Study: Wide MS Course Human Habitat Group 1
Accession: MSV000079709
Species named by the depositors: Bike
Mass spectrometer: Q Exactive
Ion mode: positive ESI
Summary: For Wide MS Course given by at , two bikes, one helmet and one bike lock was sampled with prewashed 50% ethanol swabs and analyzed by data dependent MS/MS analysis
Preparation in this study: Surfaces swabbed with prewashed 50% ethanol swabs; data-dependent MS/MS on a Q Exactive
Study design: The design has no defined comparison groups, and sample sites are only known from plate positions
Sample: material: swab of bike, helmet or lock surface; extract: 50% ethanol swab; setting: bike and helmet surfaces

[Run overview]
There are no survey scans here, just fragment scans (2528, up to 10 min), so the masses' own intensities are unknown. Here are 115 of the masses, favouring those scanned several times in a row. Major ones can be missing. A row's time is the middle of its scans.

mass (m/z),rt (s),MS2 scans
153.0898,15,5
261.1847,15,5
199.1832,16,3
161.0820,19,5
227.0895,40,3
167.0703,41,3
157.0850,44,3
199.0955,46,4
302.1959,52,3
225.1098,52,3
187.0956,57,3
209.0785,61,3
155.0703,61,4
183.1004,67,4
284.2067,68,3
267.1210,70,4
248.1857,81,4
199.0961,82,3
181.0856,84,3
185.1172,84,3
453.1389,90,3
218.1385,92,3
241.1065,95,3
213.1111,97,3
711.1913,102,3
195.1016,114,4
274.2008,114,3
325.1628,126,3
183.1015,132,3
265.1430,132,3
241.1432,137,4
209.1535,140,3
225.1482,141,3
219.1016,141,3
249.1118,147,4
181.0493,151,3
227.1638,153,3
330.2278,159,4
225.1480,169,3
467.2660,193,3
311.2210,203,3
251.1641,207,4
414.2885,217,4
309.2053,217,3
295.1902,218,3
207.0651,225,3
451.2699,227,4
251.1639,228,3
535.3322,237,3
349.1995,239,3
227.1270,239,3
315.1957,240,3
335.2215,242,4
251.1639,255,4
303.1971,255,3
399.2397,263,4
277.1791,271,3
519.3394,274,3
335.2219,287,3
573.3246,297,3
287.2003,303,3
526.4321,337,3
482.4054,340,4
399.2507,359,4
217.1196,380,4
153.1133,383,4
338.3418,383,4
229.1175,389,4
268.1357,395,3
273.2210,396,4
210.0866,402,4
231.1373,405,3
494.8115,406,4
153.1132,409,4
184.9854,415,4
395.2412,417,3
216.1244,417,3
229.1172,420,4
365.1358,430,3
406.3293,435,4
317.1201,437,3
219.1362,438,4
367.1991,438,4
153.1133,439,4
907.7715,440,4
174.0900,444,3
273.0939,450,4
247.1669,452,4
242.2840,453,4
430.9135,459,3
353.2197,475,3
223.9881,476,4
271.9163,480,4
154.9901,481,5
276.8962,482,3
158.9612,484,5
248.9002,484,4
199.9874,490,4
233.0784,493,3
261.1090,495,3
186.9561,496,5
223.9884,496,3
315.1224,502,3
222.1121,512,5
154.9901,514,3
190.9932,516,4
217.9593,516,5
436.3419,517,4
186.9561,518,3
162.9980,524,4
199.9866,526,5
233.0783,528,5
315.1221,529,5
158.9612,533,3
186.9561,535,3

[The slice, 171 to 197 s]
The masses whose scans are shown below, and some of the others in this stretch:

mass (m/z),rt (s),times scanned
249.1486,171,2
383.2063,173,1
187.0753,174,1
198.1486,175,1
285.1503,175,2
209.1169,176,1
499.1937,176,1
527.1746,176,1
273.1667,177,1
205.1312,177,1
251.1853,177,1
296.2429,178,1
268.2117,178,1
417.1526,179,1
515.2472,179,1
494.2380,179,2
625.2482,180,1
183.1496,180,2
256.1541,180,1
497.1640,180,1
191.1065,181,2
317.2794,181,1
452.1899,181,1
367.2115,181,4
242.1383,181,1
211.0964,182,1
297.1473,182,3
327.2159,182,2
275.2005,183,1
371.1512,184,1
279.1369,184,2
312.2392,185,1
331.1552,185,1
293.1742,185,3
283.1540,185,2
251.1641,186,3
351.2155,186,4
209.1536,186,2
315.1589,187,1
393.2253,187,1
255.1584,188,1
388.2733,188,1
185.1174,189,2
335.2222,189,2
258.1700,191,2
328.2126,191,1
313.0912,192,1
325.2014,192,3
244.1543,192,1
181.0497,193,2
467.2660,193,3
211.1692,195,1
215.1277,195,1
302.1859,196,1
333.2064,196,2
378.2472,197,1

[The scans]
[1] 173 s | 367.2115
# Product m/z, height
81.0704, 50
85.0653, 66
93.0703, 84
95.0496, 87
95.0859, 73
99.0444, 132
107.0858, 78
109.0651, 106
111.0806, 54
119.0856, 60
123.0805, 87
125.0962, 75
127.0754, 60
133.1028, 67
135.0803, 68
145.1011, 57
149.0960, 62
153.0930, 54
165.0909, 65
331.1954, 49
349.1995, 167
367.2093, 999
Tentative composition C18H32NaO6+.
Peak assignments: 81.0704 C6H9+; 85.0653 C5H9O+; 93.0703 C7H9+; 95.0496 C6H7O+; 95.0859 C7H11+; 99.0444 C5H7O2+; 107.0858 C8H11+; 109.0651 C7H9O+; 111.0806 C7H11O+; 119.0856 C9H11+; 127.0754 C7H11O2+; 145.1011 C11H13+; 165.0909 C10H13O2+; 349.1995 C18H30NaO5+ loss of H2O; 367.2093 precursor

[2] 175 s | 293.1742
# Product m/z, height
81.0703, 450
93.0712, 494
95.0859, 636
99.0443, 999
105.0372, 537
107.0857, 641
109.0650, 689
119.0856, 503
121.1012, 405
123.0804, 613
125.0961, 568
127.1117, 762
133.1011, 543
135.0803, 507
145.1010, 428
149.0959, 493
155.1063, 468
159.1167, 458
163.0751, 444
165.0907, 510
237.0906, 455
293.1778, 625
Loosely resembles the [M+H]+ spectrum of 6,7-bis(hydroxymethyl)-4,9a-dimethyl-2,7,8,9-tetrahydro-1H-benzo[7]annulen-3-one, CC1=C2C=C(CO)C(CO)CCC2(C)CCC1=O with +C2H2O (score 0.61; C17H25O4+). Ranked ion formulas (unconfirmed): C17H25O4+, score 0.73. If C17H25O4+: assigned product ions: 165.0907 C10H13O2+, 163.0751 C10H11O2+, 159.1167 C12H15+, 155.1063 C9H15O2+, 145.1010 C11H13+, 127.1117 C8H15O+, 119.0856 C9H11+, 109.0650 C7H9O+, 107.0857 C8H11+, 99.0443 C5H7O2+, 95.0859 C7H11+, 81.0703 C6H9+.

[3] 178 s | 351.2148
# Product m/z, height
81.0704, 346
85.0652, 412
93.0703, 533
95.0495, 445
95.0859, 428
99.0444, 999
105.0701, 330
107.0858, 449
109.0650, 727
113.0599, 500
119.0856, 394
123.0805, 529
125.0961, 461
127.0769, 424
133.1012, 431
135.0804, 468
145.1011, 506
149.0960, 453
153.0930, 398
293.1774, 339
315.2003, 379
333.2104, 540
Low-mass fragments fit 145.1011 C11H13+, 119.0856 C9H11+, 113.0599 C6H9O2+, 109.0650 C7H9O+, 107.0858 C8H11+, 105.0701 C8H9+, 99.0444 C5H7O2+, 95.0859 C7H11+, 95.0495 C6H7O+, 93.0703 C7H9+, 85.0652 C5H9O+, 81.0704 C6H9+.

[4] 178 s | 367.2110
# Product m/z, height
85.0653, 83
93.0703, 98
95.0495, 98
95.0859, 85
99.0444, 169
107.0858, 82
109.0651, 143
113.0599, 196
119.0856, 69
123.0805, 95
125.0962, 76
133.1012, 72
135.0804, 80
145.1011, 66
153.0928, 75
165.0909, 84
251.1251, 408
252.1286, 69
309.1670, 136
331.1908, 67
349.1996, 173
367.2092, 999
Probably not a sample metabolite as such: magnesium adduct ion, MgC16H36O5Cl+.

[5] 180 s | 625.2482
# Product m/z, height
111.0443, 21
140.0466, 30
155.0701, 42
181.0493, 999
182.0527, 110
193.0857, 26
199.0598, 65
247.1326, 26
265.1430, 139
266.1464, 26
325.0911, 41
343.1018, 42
[M+H]+ of C30H40O14; a weak lead is COc1cc(C(=O)OCC2OC(OC3CC4(C)COC(C)(C3)C4(O)C=CC(C)=CC(=O)O)C(O)C(O)C2O)cc(OC)c1O or something close to it. Class: Tannins.
Peak assignments: 155.0701 C8H11O3+; 181.0493 C9H9O4+; 199.0598 C9H11O5+; 265.1430 C15H21O4+; 325.0911 C15H17O8+; 343.1018 C15H19O9+

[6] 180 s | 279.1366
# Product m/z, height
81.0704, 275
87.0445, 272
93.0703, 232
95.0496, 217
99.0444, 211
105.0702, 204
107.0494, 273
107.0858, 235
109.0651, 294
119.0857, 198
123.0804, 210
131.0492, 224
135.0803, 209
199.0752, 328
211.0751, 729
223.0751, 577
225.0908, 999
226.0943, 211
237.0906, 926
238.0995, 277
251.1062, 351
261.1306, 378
Ranked ion formulas (unconfirmed): C11H23N2O4S+, score 0.31; C14H20ClN4+, score 0.21. Neutral losses: C2H4 to 251.1062, C3H6 to 237.0906, C4H8 to 223.0751, C5H8 to 211.0751. Low-mass fragments fit 119.0857 C9H11+, 109.0651 C7H9O+, 107.0858 C8H11+, 107.0494 C7H7O+, 105.0702 C8H9+, 99.0444 C5H7O2+, 95.0496 C6H7O+, 93.0703 C7H9+, 87.0445 C4H7O2+, 81.0704 C6H9+.

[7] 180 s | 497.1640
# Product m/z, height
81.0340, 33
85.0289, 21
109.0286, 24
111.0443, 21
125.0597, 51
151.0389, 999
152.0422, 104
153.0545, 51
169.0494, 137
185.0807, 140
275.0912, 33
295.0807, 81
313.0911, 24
[M+H]+ of C23H28O12; a weak lead is COc1cc(C(=O)OCC2OC(Oc3cc(OC)c(OC)c(OC)c3)C(O)C(O)C2O)ccc1O or something close to it. Class: Tannins.
Peak assignments: 125.0597 C7H9O2+; 151.0389 C8H7O3+; 153.0545 C8H9O3+; 169.0494 C8H9O4+; 185.0807 C9H13O4+; 295.0807 C14H15O7+

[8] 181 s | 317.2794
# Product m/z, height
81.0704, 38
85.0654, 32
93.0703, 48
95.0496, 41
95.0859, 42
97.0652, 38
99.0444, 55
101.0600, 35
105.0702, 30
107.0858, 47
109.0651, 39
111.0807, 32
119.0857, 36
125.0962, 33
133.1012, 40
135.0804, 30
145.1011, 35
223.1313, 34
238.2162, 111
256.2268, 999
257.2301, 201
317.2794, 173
Ranked ion formulas (unconfirmed): C17H37N2O3+, score 0.57. Top candidate: [M+H]+ of C17H36N2O3. If C17H37N2O3+: peaks explained: 256.2268 C15H30NO2+, 238.2162 C15H28NO+, 107.0858 C8H11+, 99.0444 C5H7O2+, 95.0859 C7H11+, 95.0496 C6H7O+, 93.0703 C7H9+.

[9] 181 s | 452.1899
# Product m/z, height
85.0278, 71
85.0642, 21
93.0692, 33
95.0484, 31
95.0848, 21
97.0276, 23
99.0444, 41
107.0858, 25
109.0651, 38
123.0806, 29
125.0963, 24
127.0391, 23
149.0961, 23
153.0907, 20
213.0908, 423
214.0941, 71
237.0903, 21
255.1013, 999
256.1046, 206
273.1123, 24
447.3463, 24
Best formula C22H26O9 as [M+NH4]+; not identified further.
Peak assignments: 85.0278 C4H5O2+; 99.0444 C5H7O2+; 213.0908 C14H13O2+; 255.1013 C16H15O3+

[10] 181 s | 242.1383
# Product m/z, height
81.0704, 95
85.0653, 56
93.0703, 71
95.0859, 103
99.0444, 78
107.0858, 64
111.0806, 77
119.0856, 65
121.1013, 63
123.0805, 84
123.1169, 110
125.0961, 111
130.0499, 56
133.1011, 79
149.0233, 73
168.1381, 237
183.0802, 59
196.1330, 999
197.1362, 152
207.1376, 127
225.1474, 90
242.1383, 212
C12H20NO4+; most likely C12H19NO4 as [M+H]+. No structure assigned.
Peak assignments: 81.0704 C6H9+; 85.0653 C5H9O+; 93.0703 C7H9+; 95.0859 C7H11+; 99.0444 C5H7O2+; 107.0858 C8H11+; 111.0806 C7H11O+; 119.0856 C9H11+; 123.1169 C9H15+; 130.0499 C5H8NO3+; 168.1381 C10H18NO+ loss of C2H2O3; 196.1330 C11H18NO2+ loss of CH2O2; 242.1383 precursor
Possible structures for C12H19NO4 [M+H]+ (probability): CCC(C)(C)C(=O)C(=O)N1CCCC1C(=O)O (7%); CCCCCCC(=O)N1C(=O)CCC1C(=O)O (in silico) (4%); none of these (89%)

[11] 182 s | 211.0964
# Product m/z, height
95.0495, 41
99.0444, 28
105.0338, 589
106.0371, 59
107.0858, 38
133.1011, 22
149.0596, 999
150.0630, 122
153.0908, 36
Likely 2-(2-Hydroxyethoxy)ethyl benzoate, O=C(OCCOCCO)c1ccccc1 (C11H14O4, [M+H]+). Class: Benzene and substituted derivatives.
Peak assignments: 95.0495 C6H7O+; 105.0338 C7H5O+ benzoyl; 149.0596 C9H9O2+ (*CCOC(=O)c1ccccc1)
Possible structures for C11H14O4 [M+H]+ (probability): 2-(2-Hydroxyethoxy)ethyl benzoate, O=C(OCCOCCO)c1ccccc1 (75%); none of these (25%)

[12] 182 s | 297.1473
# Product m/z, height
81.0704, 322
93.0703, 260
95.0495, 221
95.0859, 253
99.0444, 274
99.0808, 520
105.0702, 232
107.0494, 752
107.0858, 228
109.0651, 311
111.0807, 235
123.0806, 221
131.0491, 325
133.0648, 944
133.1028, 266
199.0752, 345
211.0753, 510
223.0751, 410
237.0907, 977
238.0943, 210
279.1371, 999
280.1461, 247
Ranked ion formulas (unconfirmed): C19H21O3+, score 0.80; C11H25N2O5S+, score 0.10; C14H22ClN4O+, score 0.10. If C19H21O3+: assigned product ions: 279.1371 C19H19O2+, 237.0907 C16H13O2+, 223.0751 C15H11O2+, 211.0753 C14H11O2+, 199.0752 C13H11O2+, 133.0648 C9H9O+, 131.0491 C9H7O+, 111.0807 C7H11O+, 109.0651 C7H9O+, 107.0858 C8H11+, 107.0494 C7H7O+, 105.0702 C8H9+, 99.0808 C6H11O+, 99.0444 C5H7O2+, 95.0859 C7H11+, 95.0495 C6H7O+, 93.0703 C7H9+, 81.0704 C6H9+. Neutral losses: H2O to 279.1371.

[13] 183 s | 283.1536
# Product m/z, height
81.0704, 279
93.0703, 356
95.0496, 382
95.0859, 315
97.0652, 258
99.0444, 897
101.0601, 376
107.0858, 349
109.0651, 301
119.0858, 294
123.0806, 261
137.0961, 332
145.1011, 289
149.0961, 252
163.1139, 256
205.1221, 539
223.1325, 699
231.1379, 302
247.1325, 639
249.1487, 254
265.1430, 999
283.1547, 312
Ion formula C15H23O5+; adduct and structure open.
Peak assignments: 81.0704 C6H9+; 93.0703 C7H9+; 95.0496 C6H7O+; 95.0859 C7H11+; 97.0652 C6H9O+; 99.0444 C5H7O2+; 101.0601 C5H9O2+; 107.0858 C8H11+; 109.0651 C7H9O+; 119.0858 C9H11+; 137.0961 C9H13O+; 145.1011 C11H13+; 205.1221 C13H17O2+ loss of C2H6O3; 223.1325 C13H19O3+ loss of C2H4O2; 247.1325 C15H19O3+ loss of 2 H2O; 265.1430 C15H21O4+ loss of H2O; 283.1547 precursor

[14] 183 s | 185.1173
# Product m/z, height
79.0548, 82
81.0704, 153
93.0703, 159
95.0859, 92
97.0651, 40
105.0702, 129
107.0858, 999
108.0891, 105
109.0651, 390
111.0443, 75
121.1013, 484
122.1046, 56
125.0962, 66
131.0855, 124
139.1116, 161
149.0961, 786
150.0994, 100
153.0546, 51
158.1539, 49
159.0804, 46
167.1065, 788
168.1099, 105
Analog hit: Loliolide | CC1(C)CC(O)CC2(C)OC(=O)C=C12 | [M+H]+ | delta -12.0000 | -C. Formula C10H16O3, [M+H]+. The scaffold is a hypothesis.
Peak assignments: 79.0548 C6H7+; 81.0704 C6H9+; 93.0703 C7H9+ loss of C3H8O3; 95.0859 C7H11+ loss of C3H6O3; 97.0651 C6H9O+ loss of C4H8O2; 105.0702 C8H9+; 107.0858 C8H11+ loss of C2H6O3; 109.0651 C7H9O+ loss of C3H8O2; 111.0443 C6H7O2+ loss of C4H10O; 131.0855 C10H11+ loss of 3 H2O; 139.1116 C9H15O+ loss of CH2O2; 167.1065 C10H15O2+ loss of H2O

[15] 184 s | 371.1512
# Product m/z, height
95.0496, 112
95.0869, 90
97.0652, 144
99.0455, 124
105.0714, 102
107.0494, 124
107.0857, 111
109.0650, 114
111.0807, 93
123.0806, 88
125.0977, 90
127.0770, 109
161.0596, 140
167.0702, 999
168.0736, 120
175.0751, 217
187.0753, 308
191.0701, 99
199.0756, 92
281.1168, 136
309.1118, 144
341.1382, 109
Low-mass fragments fit 111.0807 C7H11O+, 109.0650 C7H9O+, 107.0857 C8H11+, 107.0494 C7H7O+, 97.0652 C6H9O+, 95.0496 C6H7O+.

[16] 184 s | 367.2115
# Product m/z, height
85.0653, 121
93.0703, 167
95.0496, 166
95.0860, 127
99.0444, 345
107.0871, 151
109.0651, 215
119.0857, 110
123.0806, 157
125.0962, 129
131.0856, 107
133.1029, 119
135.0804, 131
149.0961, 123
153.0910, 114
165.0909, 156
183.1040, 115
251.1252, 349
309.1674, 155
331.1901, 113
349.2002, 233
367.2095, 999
Tentative composition C18H32NaO6+.
Peak assignments: 85.0653 C5H9O+; 93.0703 C7H9+; 95.0496 C6H7O+; 95.0860 C7H11+; 99.0444 C5H7O2+; 109.0651 C7H9O+; 119.0857 C9H11+; 131.0856 C10H11+; 153.0910 C9H13O2+; 165.0909 C10H13O2+; 251.1252 C12H20NaO4+; 309.1674 C15H26NaO5+ loss of C3H6O; 367.2095 precursor

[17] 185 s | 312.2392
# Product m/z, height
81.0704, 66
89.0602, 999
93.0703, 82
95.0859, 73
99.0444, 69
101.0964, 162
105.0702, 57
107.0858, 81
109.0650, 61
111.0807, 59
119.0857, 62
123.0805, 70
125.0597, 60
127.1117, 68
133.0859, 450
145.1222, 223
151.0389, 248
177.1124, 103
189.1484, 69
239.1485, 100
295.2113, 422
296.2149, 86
C14H34NO6+; most likely C14H30O6 as [M+NH4]+. No structure assigned.
Peak assignments: 81.0704 C6H9+; 89.0602 C4H9O2+; 93.0703 C7H9+; 95.0859 C7H11+; 99.0444 C5H7O2+; 101.0964 C6H13O+; 105.0702 C8H9+; 107.0858 C8H11+; 109.0650 C7H9O+; 111.0807 C7H11O+; 119.0857 C9H11+; 125.0597 C7H9O2+; 127.1117 C8H15O+; 145.1222 C8H17O2+; 239.1485 C10H23O6+ loss of C4H11N; 295.2113 C14H31O6+ loss of NH3
Possible structures for C14H30O6 [M+NH4]+ (probability): 2-[2-[2-[2-(2-butoxyethoxy)ethoxy]ethoxy]ethoxy]ethanol, CCCCOCCOCCOCCOCCOCCO (37%); none of these (63%)

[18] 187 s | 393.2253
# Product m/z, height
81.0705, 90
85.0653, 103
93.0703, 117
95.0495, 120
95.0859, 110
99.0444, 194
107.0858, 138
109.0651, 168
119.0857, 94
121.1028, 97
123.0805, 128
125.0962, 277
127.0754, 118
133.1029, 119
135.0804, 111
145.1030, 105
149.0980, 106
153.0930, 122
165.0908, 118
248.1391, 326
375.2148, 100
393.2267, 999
Neutral losses: H2O to 375.2148. Low-mass fragments fit 127.0754 C7H11O2+, 119.0857 C9H11+, 109.0651 C7H9O+, 107.0858 C8H11+, 99.0444 C5H7O2+, 95.0859 C7H11+, 95.0495 C6H7O+, 93.0703 C7H9+, 85.0653 C5H9O+, 81.0705 C6H9+.

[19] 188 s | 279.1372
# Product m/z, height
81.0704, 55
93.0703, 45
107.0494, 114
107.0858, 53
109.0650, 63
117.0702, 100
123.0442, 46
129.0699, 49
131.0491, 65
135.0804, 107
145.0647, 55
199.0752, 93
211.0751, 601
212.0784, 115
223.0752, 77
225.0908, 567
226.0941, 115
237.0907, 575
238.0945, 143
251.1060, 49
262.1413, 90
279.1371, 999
[M+H]+ of C19H18O2; a weak lead is Oc1ccc2cc1Oc1ccc(cc1)CCC=CC=CC2 or something close to it.
Peak assignments: 81.0704 C6H9+; 93.0703 C7H9+; 107.0494 C7H7O+; 107.0858 C8H11+; 109.0650 C7H9O+; 117.0702 C9H9+; 123.0442 C7H7O2+; 129.0699 C10H9+; 131.0491 C9H7O+; 145.0647 C10H9O+; 199.0752 C13H11O2+ loss of C6H8; 211.0751 C14H11O2+ loss of C5H8; 223.0752 C15H11O2+ loss of C4H8; 225.0908 C15H13O2+ loss of C4H6; 237.0907 C16H13O2+ loss of C3H6; 251.1060 C17H15O2+ loss of C2H4; 279.1371 precursor
Possible structures for C19H18O2 [M+H]+ (probability): Oc1ccc2cc1Oc1ccc(cc1)CCC=CC=CC2 (41%); Oc1ccc2cc1-c1cc(ccc1O)CCC=CC=CC2 (3%); none of these (56%)

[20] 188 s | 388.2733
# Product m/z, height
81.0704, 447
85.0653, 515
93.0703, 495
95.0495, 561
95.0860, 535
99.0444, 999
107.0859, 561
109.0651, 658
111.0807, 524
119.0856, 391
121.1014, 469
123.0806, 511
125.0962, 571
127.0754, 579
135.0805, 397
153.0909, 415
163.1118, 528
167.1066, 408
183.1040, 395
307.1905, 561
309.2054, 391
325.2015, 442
Low-mass fragments fit 163.1118 C11H15O+, 127.0754 C7H11O2+, 119.0856 C9H11+, 111.0807 C7H11O+, 109.0651 C7H9O+, 107.0859 C8H11+, 99.0444 C5H7O2+, 95.0860 C7H11+, 95.0495 C6H7O+, 93.0703 C7H9+, 85.0653 C5H9O+, 81.0704 C6H9+.

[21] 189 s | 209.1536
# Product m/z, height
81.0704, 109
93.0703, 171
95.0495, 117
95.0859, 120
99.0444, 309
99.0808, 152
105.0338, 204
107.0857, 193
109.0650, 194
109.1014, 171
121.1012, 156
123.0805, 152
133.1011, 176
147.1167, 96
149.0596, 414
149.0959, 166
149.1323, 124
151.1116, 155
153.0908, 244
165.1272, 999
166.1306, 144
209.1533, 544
C13H21O2+; most likely C13H20O2 as [M+H]+. No structure assigned.
Peak assignments: 81.0704 C6H9+; 93.0703 C7H9+; 95.0495 C6H7O+; 95.0859 C7H11+; 99.0444 C5H7O2+; 99.0808 C6H11O+; 105.0338 C7H5O+; 107.0857 C8H11+; 109.0650 C7H9O+; 109.1014 C8H13+; 147.1167 C11H15+ loss of C2H6O2; 149.1323 C11H17+ loss of C2H4O2; 151.1116 C10H15O+ loss of C3H6O; 153.0908 C9H13O2+ loss of C4H8; 165.1272 C11H17O+ loss of C2H4O; 209.1533 precursor

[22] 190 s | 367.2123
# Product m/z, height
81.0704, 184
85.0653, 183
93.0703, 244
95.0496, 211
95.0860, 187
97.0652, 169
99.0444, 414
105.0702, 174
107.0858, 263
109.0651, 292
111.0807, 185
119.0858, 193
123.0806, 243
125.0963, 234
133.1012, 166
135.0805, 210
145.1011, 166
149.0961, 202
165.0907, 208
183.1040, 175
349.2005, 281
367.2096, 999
C20H31O6+; most likely C20H30O6 as [M+H]+. No structure assigned.
Peak assignments: 81.0704 C6H9+; 85.0653 C5H9O+; 93.0703 C7H9+; 95.0496 C6H7O+; 95.0860 C7H11+; 97.0652 C6H9O+; 99.0444 C5H7O2+; 105.0702 C8H9+; 107.0858 C8H11+; 109.0651 C7H9O+; 111.0807 C7H11O+; 119.0858 C9H11+; 145.1011 C11H13+; 165.0907 C10H13O2+; 349.2005 C20H29O5+ loss of H2O; 367.2096 precursor

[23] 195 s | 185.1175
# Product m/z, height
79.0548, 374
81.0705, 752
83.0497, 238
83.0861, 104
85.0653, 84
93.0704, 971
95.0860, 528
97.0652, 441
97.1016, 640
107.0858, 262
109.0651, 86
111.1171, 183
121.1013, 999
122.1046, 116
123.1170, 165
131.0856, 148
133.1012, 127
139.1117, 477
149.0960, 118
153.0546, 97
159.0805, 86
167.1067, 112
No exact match. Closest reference: Brassylic acid, O=C(O)CCCCCCCCCCCC(=O)O ([M+H-H2O]+ 227.1642), shifted by -42.0470 (-C3H6). Ion formula C10H17O3+. The link is tentative.
Peak assignments: 79.0548 C6H7+; 81.0705 C6H9+; 83.0497 C5H7O+; 83.0861 C6H11+; 85.0653 C5H9O+; 93.0704 C7H9+ loss of C3H8O3; 95.0860 C7H11+ loss of C3H6O3; 97.0652 C6H9O+ loss of C4H8O2; 97.1016 C7H13+ loss of C3H4O3; 107.0858 C8H11+ loss of C2H6O3; 111.1171 C8H15+ loss of C2H2O3; 123.1170 C9H15+ loss of CH2O3; 131.0856 C10H11+ loss of 3 H2O; 139.1117 C9H15O+ loss of CH2O2; 167.1067 C10H15O2+ loss of H2O

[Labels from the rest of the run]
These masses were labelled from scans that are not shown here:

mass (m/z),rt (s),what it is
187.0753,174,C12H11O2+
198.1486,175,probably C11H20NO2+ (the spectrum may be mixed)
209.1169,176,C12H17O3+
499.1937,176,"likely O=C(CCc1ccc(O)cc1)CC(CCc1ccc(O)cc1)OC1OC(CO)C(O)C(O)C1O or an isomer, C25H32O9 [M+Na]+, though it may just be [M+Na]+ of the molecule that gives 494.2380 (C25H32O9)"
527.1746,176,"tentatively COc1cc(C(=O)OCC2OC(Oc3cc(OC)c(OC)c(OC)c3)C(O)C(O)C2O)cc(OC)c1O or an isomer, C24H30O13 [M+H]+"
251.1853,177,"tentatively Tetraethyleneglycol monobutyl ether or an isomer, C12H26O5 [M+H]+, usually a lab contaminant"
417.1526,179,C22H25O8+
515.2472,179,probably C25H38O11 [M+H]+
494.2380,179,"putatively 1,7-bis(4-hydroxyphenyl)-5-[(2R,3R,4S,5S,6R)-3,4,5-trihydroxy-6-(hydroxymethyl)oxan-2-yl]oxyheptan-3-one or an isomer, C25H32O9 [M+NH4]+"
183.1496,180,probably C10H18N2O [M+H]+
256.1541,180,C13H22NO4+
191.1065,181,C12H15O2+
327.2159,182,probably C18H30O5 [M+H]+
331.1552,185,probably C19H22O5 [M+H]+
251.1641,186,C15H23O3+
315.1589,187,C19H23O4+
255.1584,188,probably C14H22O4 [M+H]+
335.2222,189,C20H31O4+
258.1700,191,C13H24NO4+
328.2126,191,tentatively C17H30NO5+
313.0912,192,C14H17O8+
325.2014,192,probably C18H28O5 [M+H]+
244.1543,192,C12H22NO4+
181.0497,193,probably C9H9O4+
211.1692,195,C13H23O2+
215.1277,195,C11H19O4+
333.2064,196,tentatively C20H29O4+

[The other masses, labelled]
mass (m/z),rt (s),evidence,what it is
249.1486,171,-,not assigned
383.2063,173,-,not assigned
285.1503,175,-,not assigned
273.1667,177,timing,"probably [M+Na]+ of the molecule that gives 251.1853 (tentatively Tetraethyleneglycol monobutyl ether or an isomer), usually a lab contaminant"
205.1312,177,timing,probably [M+Na]+ of the molecule that gives 183.1496 (C10H18N2O)
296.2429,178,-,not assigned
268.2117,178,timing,"probably [M+NH4]+ of the molecule that gives 251.1853 (tentatively Tetraethyleneglycol monobutyl ether or an isomer), usually a lab contaminant"
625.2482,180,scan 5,"tentatively COc1cc(C(=O)OCC2OC(OC3CC4(C)COC(C)(C3)C4(O)C=CC(C)=CC(=O)O)C(O)C(O)C2O)cc(OC)c1O or an isomer, C30H40O14 [M+H]+"
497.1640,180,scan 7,"tentatively COc1cc(C(=O)OCC2OC(Oc3cc(OC)c(OC)c(OC)c3)C(O)C(O)C2O)ccc1O or an isomer, C23H28O12 [M+H]+"
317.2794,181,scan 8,not assigned
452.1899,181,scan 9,probably C22H26O9 [M+NH4]+
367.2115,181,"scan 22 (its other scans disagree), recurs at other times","probably C20H30O6 [M+H]+ (perhaps background, or a peak's tail)"
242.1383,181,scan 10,probably C12H19NO4 [M+H]+
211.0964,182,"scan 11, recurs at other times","likely 2-(2-Hydroxyethoxy)ethyl benzoate, C11H14O4 [M+H]+, usually a lab contaminant (perhaps background, or a peak's tail)"
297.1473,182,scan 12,not assigned
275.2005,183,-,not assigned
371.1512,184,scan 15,not assigned
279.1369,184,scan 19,"tentatively Oc1ccc2cc1Oc1ccc(cc1)CCC=CC=CC2 or an isomer, C19H18O2 [M+H]+"
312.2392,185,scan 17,probably C14H30O6 [M+NH4]+
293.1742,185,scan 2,not assigned
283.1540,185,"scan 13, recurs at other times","C15H23O5+ (perhaps background, or a peak's tail)"
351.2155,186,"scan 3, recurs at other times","not assigned (perhaps background, or a peak's tail)"
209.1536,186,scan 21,probably C13H20O2 [M+H]+
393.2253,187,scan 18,not assigned
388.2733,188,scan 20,not assigned
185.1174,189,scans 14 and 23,probably C10H16O3 [M+H]+
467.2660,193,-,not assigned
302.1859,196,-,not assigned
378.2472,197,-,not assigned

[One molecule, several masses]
- At 177 s, 3 masses probably come from one molecule, tentatively Tetraethyleneglycol monobutyl ether or an isomer (C12H26O5), usually a lab contaminant: 251.1853 [M+H]+, 273.1667 [M+Na]+ and 268.2117 [M+NH4]+.
- At 180 s, 2 masses probably come from one molecule, C10H18N2O: 183.1496 [M+H]+ and 205.1312 [M+Na]+.